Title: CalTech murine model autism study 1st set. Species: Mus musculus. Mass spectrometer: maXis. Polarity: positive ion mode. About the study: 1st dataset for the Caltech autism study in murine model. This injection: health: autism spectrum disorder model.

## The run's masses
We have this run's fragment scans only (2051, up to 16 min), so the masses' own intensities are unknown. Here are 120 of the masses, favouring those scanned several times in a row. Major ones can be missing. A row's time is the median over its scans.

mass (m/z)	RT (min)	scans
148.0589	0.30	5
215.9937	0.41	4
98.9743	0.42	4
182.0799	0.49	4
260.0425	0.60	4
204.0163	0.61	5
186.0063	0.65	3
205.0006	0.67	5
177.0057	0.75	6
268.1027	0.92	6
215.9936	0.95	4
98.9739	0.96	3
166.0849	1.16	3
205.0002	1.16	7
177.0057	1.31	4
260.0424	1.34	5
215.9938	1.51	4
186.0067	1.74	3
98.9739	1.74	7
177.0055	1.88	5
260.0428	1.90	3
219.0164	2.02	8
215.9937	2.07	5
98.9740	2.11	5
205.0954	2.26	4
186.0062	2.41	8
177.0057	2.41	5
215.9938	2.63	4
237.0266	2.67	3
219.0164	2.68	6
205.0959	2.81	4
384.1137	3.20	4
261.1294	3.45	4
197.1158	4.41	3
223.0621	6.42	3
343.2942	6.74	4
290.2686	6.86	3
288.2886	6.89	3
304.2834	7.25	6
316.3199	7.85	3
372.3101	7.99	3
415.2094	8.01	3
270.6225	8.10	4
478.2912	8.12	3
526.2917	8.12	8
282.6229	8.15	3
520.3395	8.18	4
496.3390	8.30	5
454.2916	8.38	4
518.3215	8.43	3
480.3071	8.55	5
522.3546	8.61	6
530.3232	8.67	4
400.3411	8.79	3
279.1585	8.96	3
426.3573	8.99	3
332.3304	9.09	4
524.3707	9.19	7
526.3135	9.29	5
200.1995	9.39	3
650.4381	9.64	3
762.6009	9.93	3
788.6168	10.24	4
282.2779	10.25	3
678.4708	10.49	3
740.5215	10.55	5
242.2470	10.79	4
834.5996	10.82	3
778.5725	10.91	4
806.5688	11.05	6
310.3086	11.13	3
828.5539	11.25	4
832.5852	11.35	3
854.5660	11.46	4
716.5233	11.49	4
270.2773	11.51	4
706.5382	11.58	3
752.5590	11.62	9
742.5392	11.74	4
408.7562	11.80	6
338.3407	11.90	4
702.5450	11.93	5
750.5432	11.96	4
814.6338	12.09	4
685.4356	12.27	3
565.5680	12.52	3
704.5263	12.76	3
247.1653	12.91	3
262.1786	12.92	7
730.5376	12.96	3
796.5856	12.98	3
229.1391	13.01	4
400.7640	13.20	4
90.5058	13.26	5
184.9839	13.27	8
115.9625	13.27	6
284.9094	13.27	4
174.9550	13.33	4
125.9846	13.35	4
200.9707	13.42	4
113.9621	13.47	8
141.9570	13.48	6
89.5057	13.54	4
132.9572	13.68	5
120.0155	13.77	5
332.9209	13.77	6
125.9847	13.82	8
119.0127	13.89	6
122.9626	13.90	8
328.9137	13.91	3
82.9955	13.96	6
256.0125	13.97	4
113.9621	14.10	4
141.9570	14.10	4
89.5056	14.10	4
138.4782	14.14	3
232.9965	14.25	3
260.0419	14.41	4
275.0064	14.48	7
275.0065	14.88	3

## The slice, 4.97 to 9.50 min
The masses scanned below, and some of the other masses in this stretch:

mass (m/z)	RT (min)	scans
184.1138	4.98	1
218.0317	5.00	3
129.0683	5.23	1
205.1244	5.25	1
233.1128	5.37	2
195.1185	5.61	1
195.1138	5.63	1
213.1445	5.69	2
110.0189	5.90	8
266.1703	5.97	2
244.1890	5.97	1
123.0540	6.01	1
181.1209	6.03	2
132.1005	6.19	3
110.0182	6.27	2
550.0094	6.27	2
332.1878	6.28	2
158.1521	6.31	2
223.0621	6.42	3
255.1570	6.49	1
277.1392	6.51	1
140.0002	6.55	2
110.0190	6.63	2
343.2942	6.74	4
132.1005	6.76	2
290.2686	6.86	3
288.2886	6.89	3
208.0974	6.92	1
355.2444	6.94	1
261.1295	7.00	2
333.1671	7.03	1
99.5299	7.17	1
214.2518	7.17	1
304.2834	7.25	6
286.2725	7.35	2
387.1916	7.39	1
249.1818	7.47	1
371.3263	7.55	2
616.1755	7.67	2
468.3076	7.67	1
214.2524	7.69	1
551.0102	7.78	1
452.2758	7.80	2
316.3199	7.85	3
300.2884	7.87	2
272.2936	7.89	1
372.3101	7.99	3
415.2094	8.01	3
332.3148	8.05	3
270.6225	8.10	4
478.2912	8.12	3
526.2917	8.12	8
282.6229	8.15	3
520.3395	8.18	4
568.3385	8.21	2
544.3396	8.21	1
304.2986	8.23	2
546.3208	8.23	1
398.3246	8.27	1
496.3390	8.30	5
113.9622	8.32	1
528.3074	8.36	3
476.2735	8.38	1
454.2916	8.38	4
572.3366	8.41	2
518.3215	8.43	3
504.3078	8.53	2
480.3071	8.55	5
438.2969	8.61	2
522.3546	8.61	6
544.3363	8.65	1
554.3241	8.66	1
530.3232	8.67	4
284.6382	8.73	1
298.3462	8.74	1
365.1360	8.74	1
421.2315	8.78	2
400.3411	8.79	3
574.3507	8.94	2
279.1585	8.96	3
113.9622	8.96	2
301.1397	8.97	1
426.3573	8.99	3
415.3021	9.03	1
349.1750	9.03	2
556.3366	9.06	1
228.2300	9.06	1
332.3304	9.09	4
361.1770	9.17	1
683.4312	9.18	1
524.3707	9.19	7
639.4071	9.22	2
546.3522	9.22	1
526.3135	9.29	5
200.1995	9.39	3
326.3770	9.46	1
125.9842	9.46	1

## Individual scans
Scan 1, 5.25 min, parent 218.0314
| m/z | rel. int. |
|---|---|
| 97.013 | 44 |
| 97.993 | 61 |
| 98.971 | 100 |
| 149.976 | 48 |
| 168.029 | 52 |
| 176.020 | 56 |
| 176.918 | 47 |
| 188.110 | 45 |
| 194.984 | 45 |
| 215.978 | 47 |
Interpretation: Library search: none. No confident formula. Precursor loses C2H2O to 176.020.

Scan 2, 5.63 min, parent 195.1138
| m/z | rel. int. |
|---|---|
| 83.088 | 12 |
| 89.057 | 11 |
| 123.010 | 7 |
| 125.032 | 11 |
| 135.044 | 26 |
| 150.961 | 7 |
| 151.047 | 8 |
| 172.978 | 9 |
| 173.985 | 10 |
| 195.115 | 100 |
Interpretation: Ion formula probably C8H20O3P+. The call may need more than this one scan.

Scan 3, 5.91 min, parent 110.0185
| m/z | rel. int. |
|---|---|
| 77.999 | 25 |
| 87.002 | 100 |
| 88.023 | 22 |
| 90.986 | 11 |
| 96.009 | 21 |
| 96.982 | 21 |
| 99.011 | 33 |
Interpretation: Likely inorganic or metal-containing ion.

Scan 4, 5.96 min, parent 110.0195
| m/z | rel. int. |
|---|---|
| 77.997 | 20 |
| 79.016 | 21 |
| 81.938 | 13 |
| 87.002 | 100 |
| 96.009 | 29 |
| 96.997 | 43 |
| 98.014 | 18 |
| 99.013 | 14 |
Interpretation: Likely inorganic or metal-containing ion.

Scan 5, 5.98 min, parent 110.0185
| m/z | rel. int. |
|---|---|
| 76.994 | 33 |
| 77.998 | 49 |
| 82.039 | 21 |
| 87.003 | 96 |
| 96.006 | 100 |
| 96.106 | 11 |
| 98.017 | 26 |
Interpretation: Likely inorganic or metal-containing ion. This scan alone may not settle the call.

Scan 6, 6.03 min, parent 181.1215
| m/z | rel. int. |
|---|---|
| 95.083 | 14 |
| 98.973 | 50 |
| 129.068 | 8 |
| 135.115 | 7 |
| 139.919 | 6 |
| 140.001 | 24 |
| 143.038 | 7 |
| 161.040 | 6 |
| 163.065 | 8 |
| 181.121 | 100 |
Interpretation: Ion formula probably C11H17O2+. This scan alone may not settle the call.

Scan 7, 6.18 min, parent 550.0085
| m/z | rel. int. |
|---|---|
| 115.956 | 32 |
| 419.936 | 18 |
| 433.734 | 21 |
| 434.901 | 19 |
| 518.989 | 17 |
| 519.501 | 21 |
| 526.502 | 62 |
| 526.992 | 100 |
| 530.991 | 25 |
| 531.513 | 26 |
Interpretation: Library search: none. No confident formula.

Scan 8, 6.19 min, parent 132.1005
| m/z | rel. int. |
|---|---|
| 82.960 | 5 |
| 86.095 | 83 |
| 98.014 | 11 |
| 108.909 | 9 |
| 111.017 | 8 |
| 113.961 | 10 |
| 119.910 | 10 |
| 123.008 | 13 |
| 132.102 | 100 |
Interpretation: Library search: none. No confident formula. Precursor loses CH2O2 to 86.095.

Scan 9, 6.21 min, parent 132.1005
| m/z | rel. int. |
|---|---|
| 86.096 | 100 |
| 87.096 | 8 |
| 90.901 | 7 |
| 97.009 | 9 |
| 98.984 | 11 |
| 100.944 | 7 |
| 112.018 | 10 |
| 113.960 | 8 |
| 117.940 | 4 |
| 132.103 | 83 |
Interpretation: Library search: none. No confident formula. Precursor loses CH2O2 to 86.096.

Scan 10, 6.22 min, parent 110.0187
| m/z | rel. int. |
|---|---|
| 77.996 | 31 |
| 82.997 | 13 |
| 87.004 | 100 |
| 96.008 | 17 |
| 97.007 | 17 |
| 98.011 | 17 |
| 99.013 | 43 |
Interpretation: Likely inorganic or metal-containing ion.

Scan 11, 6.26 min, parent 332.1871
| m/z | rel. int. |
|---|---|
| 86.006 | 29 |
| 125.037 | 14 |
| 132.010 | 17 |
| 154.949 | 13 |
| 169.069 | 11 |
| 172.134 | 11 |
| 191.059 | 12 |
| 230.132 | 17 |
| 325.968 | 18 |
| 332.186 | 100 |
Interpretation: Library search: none. No confident formula.

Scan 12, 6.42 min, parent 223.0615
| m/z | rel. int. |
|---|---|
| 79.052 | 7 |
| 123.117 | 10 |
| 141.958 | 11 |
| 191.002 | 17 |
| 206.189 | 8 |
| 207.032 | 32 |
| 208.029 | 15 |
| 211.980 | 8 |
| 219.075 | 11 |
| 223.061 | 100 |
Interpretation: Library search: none. No confident formula.

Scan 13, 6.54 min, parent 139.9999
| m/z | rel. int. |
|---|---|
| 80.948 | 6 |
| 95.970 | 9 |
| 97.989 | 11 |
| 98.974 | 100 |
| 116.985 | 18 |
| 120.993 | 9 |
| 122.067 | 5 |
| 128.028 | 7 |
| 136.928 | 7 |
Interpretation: Likely inorganic or metal-containing ion.

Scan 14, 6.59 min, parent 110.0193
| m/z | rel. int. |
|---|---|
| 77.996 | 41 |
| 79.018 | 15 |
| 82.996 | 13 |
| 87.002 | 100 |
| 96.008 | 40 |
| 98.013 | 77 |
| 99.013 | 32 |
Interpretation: Likely inorganic or metal-containing ion. This scan alone may not settle the call.

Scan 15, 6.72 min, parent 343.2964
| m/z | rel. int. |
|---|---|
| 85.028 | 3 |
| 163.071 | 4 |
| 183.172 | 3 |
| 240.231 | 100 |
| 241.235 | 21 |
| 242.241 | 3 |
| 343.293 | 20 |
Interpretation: The ion is C19H39N2O3+. Likely class: Carboxylic acids and derivatives. This scan alone may not settle the call.
Peaks: m/z 240.231 C15H30NO+; m/z 343.293 precursor

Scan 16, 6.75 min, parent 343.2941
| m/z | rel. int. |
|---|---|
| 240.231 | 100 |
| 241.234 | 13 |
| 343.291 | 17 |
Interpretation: The ion is C19H39N2O3+. This scan alone may not settle the call.
Peaks: m/z 240.231 C15H30NO+; m/z 343.291 precursor

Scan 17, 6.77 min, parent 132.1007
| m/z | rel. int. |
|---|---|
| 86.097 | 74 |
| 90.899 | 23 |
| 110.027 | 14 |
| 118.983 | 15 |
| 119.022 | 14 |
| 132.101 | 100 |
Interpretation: Likely formula C6H13NO2 ([M+H]+, ion C6H14NO2+). This scan alone may not settle the call.
Peaks: m/z 86.097 C5H12N+; m/z 132.101 precursor
Possible structures for C6H13NO2 [M+H]+ (probability): Leucine, CC(C)CC(N)C(=O)O: 0.43; Isoleucine, CCC(C)C(N)C(=O)O: 0.05; none of these: 0.52

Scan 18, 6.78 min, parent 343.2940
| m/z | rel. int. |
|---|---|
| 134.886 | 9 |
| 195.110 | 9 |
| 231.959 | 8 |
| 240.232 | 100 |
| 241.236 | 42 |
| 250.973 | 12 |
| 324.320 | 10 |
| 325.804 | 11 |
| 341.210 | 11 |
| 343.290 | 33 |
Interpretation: Ion formula probably C19H39N2O3+.
Peaks: m/z 240.232 C15H30NO+; m/z 343.290 precursor

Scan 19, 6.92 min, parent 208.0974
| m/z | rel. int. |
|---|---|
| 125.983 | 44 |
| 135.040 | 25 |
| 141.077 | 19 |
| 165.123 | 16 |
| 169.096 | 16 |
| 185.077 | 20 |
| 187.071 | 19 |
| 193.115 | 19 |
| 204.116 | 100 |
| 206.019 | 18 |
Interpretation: Ion formula probably C11H14NO3+. Much of the strong signal is not assigned to this ion.

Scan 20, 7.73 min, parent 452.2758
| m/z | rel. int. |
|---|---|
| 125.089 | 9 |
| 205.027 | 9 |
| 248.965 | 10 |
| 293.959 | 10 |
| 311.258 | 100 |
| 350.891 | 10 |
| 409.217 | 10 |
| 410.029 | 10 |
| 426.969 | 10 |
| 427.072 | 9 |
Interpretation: LPE 16:1, C21H42NO7P, [M+H]+; lysophosphatidylethanolamine by its class-specific fragments.
Peaks: m/z 311.258 C19H35O3+

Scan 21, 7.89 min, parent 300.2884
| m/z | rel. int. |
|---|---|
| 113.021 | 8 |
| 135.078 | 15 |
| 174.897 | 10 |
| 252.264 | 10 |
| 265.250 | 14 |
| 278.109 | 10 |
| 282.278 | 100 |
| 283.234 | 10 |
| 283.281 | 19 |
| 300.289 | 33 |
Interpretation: The ion is C18H38NO2+.
Peaks: m/z 265.250 C18H33O+; m/z 282.278 C18H36NO+; m/z 300.289 precursor

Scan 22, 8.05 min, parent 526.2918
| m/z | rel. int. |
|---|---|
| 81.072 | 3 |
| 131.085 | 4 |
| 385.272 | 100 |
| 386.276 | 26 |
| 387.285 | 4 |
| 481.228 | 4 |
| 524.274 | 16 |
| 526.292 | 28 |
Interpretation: Level 3: LPE 22:6 | C27H44NO7P | [M+H]+. The chain is known only by its carbons and double bonds.
Peaks: m/z 385.272 C25H37O3+; m/z 526.292 precursor

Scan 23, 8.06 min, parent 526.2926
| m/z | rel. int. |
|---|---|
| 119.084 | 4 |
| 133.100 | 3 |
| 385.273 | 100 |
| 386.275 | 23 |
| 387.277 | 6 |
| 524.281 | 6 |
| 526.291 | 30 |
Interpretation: Fragments are those of a lysophosphatidylethanolamine. Mass fits LPE 22:6, C27H44NO7P, as [M+H]+. Double-bond position and branching are not determined.
Peaks: m/z 385.273 C25H37O3+; m/z 526.291 precursor

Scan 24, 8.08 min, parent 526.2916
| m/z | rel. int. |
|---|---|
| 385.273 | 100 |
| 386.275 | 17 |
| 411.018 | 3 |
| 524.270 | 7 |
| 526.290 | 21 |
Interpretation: LPE 22:6, C27H44NO7P, [M+H]+; lysophosphatidylethanolamine by its class-specific fragments.
Peaks: m/z 385.273 C25H37O3+; m/z 526.290 precursor

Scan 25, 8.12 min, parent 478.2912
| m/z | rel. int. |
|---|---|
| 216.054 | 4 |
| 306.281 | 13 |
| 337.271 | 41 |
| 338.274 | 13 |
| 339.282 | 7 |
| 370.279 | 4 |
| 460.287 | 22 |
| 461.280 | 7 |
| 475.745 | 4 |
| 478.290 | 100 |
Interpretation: Fragments are those of a lysophosphatidylethanolamine. Mass fits LPE 18:2, C23H44NO7P, as [M+H]+. Double-bond position and branching are not determined.
Peaks: m/z 216.054 C9H13O4P+•; m/z 337.271 C21H37O3+; m/z 478.290 precursor

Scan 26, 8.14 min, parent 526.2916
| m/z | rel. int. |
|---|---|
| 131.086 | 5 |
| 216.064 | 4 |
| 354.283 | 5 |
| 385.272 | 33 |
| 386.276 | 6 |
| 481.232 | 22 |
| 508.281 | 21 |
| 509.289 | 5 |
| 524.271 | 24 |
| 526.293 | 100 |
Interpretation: Fragments are those of a lysophosphatidylethanolamine. Mass fits LPE 22:6, C27H44NO7P, as [M+H]+. The chain is known only by its carbons and double bonds.
Peaks: m/z 131.086 C10H11+; m/z 216.064 C12H10NO3+; m/z 385.272 C25H37O3+; m/z 481.232 C25H38O7P+; m/z 508.281 C27H43NO6P+; m/z 509.289 C27H44NO6P+•; m/z 526.293 precursor

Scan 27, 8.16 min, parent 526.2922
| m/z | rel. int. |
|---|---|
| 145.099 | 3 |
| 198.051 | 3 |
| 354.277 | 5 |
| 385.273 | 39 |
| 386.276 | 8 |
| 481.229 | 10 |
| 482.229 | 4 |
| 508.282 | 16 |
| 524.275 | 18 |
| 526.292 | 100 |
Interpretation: Fragments are those of a lysophosphatidylethanolamine. Mass fits LPE 22:6, C27H44NO7P, as [M+H]+. The chain is known only by its carbons and double bonds.
Peaks: m/z 198.051 C5H13NO5P+; m/z 385.273 C25H37O3+; m/z 482.229 C24H37NO7P+; m/z 508.282 C27H43NO6P+; m/z 526.292 precursor

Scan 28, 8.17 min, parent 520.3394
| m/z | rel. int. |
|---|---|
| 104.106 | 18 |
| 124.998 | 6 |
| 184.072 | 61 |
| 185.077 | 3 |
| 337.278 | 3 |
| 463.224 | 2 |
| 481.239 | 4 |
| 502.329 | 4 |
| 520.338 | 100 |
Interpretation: lysophosphatidylcholine; LPC 18:2; C26H50NO7P; [M+H]+. Double-bond position and branching are not determined.
Peaks: m/z 104.106 C5H14NO+; m/z 124.998 C2H6O4P+; m/z 184.072 C5H15NO4P+; m/z 502.329 C26H49NO6P+; m/z 520.338 precursor

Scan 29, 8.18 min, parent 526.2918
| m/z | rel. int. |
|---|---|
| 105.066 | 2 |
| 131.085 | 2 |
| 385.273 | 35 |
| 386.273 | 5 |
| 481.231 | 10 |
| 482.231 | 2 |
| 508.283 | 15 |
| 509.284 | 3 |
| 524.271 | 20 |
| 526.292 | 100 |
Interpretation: Fragments are those of a lysophosphatidylethanolamine. Mass fits LPE 22:6, C27H44NO7P, as [M+H]+. The chain is known only by its carbons and double bonds.
Peaks: m/z 131.085 C10H11+; m/z 385.273 C25H37O3+; m/z 481.231 C25H38O7P+; m/z 482.231 C24H37NO7P+; m/z 508.283 C27H43NO6P+; m/z 526.292 precursor

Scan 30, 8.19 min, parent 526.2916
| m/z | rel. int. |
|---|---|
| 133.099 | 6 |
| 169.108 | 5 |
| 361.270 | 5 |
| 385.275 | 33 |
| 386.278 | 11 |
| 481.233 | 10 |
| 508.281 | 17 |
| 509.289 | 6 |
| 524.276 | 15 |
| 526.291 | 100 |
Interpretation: LPE 22:6, C27H44NO7P, [M+H]+; lysophosphatidylethanolamine by its class-specific fragments. The chain is known only by its carbons and double bonds.
Peaks: m/z 361.270 C23H37O3+; m/z 385.275 C25H37O3+; m/z 481.233 C25H38O7P+; m/z 508.281 C27H43NO6P+; m/z 509.289 C27H44NO6P+•; m/z 526.291 precursor

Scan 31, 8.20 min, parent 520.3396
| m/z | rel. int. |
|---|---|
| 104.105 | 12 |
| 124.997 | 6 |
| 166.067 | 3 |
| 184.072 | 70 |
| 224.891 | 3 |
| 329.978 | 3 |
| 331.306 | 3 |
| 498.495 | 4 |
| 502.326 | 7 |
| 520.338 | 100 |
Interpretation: lysophosphatidylcholine; LPC 18:2; C26H50NO7P; [M+H]+.
Peaks: m/z 184.072 C5H15NO4P+; m/z 502.326 C26H49NO6P+; m/z 520.338 precursor

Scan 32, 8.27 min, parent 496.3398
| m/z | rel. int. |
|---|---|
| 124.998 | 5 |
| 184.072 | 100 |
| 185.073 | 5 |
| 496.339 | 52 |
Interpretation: The ion is C24H51NO7P+. Likely class: Glycerophospholipids.
Peaks: m/z 184.072 C5H15NO4P+; m/z 496.339 precursor

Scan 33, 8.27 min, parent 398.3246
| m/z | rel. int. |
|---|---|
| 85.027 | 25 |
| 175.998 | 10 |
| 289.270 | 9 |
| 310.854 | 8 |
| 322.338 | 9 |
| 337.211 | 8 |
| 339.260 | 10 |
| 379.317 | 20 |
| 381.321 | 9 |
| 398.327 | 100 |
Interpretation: The ion is C23H44NO4+. This scan alone may not settle the call.

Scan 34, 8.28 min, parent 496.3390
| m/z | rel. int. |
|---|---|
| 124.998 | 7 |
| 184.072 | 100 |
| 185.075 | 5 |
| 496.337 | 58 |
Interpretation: The ion is C24H51NO7P+.
Peaks: m/z 124.998 C2H6O4P+; m/z 184.072 C5H15NO4P+; m/z 496.337 precursor

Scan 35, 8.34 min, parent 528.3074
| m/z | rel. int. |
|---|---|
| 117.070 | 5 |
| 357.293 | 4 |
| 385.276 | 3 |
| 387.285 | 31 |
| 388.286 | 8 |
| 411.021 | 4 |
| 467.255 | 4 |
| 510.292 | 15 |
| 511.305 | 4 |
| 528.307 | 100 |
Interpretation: Lipid: LPE 22:5 (C27H46NO7P, [M+H]+). Double-bond position and branching are not determined.
Peaks: m/z 117.070 C9H9+; m/z 467.255 C25H40O6P+; m/z 510.292 C27H45NO6P+; m/z 511.305 C27H46NO6P+•; m/z 528.307 precursor

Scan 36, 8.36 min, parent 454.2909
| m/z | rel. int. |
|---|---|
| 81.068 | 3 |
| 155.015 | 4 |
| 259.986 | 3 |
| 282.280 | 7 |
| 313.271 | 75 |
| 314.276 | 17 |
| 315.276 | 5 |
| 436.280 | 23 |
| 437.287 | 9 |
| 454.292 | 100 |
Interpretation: Fragments are those of a lysophosphatidylethanolamine. Mass fits LPE 16:0, C21H44NO7P, as [M+H]+. Branching and the place of the chain on the backbone are not determined.
Peaks: m/z 282.280 C18H36NO+; m/z 313.271 C19H37O3+; m/z 436.280 C21H43NO6P+; m/z 454.292 precursor

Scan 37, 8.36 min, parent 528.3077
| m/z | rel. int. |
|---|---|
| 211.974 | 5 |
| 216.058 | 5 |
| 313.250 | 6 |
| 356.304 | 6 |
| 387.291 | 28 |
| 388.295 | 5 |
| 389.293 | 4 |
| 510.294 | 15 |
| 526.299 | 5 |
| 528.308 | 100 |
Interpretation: LPE 22:5, C27H46NO7P, [M+H]+; lysophosphatidylethanolamine by its class-specific fragments.
Peaks: m/z 313.250 C22H33O+; m/z 510.294 C27H45NO6P+; m/z 528.308 precursor

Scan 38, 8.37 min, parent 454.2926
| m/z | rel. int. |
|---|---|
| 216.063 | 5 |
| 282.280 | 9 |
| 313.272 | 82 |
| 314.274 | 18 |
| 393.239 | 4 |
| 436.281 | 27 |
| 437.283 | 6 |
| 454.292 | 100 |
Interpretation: Fragments are those of a lysophosphatidylethanolamine. Mass fits LPE 16:0, C21H44NO7P, as [M+H]+. Branching and the place of the chain on the backbone are not determined.
Peaks: m/z 282.280 C18H36NO+; m/z 313.272 C19H37O3+; m/z 393.239 C19H38O6P+; m/z 436.281 C21H43NO6P+; m/z 454.292 precursor

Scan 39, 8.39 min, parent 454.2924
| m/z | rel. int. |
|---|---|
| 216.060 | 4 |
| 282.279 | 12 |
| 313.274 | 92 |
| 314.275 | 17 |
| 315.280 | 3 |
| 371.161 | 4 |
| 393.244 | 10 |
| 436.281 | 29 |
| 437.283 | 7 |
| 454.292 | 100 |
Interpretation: LPE 16:0, C21H44NO7P, [M+H]+; lysophosphatidylethanolamine by its class-specific fragments. Branching and the place of the chain on the backbone are not determined.
Peaks: m/z 282.279 C18H36NO+; m/z 313.274 C19H37O3+; m/z 436.281 C21H43NO6P+; m/z 454.292 precursor

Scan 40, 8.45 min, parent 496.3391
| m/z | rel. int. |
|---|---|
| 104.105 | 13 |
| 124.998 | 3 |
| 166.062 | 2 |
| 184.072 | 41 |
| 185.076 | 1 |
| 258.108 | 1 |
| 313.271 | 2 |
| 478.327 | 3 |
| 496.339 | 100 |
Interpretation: lysophosphatidylcholine; LPC 16:0; C24H50NO7P; [M+H]+.
Peaks: m/z 104.105 C5H14NO+; m/z 166.062 C5H13NO3P+; m/z 184.072 C5H15NO4P+; m/z 478.327 C24H49NO6P+; m/z 496.339 precursor

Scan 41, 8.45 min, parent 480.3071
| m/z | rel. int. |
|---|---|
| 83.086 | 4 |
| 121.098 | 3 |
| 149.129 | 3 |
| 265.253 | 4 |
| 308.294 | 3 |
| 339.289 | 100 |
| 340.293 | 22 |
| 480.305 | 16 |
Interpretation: [M+H]+ of LPE 18:1, C23H46NO7P (rule-based lipid annotation).
Peaks: m/z 339.289 C21H39O3+; m/z 480.305 precursor

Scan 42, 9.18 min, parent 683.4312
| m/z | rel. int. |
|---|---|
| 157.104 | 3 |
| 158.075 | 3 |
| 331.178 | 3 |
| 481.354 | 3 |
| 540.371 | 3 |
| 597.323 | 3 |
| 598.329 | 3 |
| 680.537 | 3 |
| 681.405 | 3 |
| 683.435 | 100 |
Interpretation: Ion formula probably C35H64NaO11+. Another ion of the same compound would help confirm this.

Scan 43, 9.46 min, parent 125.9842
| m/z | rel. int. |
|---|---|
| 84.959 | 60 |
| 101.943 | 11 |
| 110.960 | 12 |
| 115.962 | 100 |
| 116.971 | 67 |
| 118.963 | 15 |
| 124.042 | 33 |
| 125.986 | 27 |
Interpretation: Likely inorganic or metal-containing ion.

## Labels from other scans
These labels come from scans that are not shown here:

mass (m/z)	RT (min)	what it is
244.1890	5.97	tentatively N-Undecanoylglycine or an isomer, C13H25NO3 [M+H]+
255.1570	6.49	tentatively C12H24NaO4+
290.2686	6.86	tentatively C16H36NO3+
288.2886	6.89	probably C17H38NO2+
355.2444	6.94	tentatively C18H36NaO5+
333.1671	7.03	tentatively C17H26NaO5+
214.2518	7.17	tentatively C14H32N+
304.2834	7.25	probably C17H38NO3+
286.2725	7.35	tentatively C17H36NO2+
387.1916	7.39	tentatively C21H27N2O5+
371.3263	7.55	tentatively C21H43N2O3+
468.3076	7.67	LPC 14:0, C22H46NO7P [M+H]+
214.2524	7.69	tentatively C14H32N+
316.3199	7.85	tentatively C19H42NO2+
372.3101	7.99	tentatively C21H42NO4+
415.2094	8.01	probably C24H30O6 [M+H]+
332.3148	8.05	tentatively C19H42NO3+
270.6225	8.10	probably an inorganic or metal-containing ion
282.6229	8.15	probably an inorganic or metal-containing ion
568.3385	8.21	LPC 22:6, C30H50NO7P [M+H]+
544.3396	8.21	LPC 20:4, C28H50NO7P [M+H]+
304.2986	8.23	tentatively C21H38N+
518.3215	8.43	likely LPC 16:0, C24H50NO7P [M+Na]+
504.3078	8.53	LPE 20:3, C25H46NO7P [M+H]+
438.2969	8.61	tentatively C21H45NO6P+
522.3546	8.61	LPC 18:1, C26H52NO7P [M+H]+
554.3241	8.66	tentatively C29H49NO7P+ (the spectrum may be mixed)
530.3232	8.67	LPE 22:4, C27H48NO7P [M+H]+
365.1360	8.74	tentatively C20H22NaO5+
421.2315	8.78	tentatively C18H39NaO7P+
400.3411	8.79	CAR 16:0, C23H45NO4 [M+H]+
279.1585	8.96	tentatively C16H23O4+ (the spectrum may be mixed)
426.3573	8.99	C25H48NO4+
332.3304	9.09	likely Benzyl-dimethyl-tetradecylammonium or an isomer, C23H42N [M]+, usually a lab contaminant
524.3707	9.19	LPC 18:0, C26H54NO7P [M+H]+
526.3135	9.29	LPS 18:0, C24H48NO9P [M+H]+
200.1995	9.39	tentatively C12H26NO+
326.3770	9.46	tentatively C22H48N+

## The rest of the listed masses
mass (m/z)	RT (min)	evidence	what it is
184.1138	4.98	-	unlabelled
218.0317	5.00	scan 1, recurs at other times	unlabelled (perhaps background, or a peak's tail)
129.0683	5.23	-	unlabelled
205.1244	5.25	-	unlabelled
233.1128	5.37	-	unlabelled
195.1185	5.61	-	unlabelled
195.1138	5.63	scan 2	tentatively C8H20O3P+
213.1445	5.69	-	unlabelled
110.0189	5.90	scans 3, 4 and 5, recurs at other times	probably an inorganic or metal-containing ion (perhaps background, or a peak's tail)
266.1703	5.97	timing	probably [M+Na]+ of the molecule that gives 244.1890 (tentatively N-Undecanoylglycine or an isomer)
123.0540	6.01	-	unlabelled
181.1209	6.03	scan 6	tentatively C11H17O2+
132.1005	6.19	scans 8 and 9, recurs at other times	unlabelled (perhaps background, or a peak's tail)
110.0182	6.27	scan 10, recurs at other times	probably an inorganic or metal-containing ion (perhaps background, or a peak's tail)
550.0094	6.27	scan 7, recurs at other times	unlabelled (perhaps background, or a peak's tail)
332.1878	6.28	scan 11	unlabelled
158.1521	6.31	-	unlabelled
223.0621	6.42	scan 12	unlabelled
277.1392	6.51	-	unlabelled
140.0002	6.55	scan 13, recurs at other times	probably an inorganic or metal-containing ion (perhaps background, or a peak's tail)
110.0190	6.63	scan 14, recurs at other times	probably an inorganic or metal-containing ion (perhaps background, or a peak's tail)
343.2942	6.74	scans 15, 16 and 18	probably C19H39N2O3+
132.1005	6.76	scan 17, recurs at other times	probably C6H13NO2 [M+H]+ (perhaps background, or a peak's tail)
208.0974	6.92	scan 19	tentatively C11H14NO3+ (the spectrum may be mixed)
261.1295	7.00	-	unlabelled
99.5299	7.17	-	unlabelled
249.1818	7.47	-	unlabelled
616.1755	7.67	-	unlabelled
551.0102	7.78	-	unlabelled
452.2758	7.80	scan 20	LPE 16:1, C21H42NO7P [M+H]+
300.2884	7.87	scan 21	C18H38NO2+
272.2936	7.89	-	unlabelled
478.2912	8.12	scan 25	LPE 18:2, C23H44NO7P [M+H]+
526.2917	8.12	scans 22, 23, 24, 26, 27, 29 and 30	LPE 22:6, C27H44NO7P [M+H]+
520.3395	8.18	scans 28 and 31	LPC 18:2, C26H50NO7P [M+H]+
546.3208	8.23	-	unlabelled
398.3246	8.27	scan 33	probably C23H44NO4+
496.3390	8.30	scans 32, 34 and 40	LPC 16:0, C24H50NO7P [M+H]+
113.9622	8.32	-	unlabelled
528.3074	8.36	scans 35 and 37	LPE 22:5, C27H46NO7P [M+H]+
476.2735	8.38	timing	probably [M+Na]+ of the molecule that gives 454.2916 (LPE 16:0)
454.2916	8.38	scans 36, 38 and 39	LPE 16:0, C21H44NO7P [M+H]+
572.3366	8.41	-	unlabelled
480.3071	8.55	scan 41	LPE 18:1, C23H46NO7P [M+H]+
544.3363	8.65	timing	probably [M+Na]+ of the molecule that gives 522.3546 (LPC 18:1)
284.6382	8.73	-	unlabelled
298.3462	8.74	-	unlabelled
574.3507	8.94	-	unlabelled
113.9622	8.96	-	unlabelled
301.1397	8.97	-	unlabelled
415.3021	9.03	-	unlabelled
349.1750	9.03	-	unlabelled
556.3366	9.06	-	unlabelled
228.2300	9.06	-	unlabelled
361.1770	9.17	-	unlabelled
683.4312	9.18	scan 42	tentatively C35H64NaO11+
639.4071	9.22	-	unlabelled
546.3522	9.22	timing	probably [M+Na]+ of the molecule that gives 524.3707 (LPC 18:0)
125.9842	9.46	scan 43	probably an inorganic or metal-containing ion

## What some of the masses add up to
- At 5.97 min, 2 masses probably come from one molecule, tentatively N-Undecanoylglycine or an isomer (C13H25NO3): 244.1890 [M+H]+ and 266.1703 [M+Na]+.
- At 8.38 min, 2 masses probably come from one molecule, LPE 16:0 (C21H44NO7P): 454.2916 [M+H]+ and 476.2735 [M+Na]+.
- At 8.61 min, 2 masses probably come from one molecule, LPC 18:1 (C26H52NO7P): 522.3546 [M+H]+ and 544.3363 [M+Na]+.
- At 9.19 min, 2 masses probably come from one molecule, LPC 18:0 (C26H54NO7P): 524.3707 [M+H]+ and 546.3522 [M+Na]+.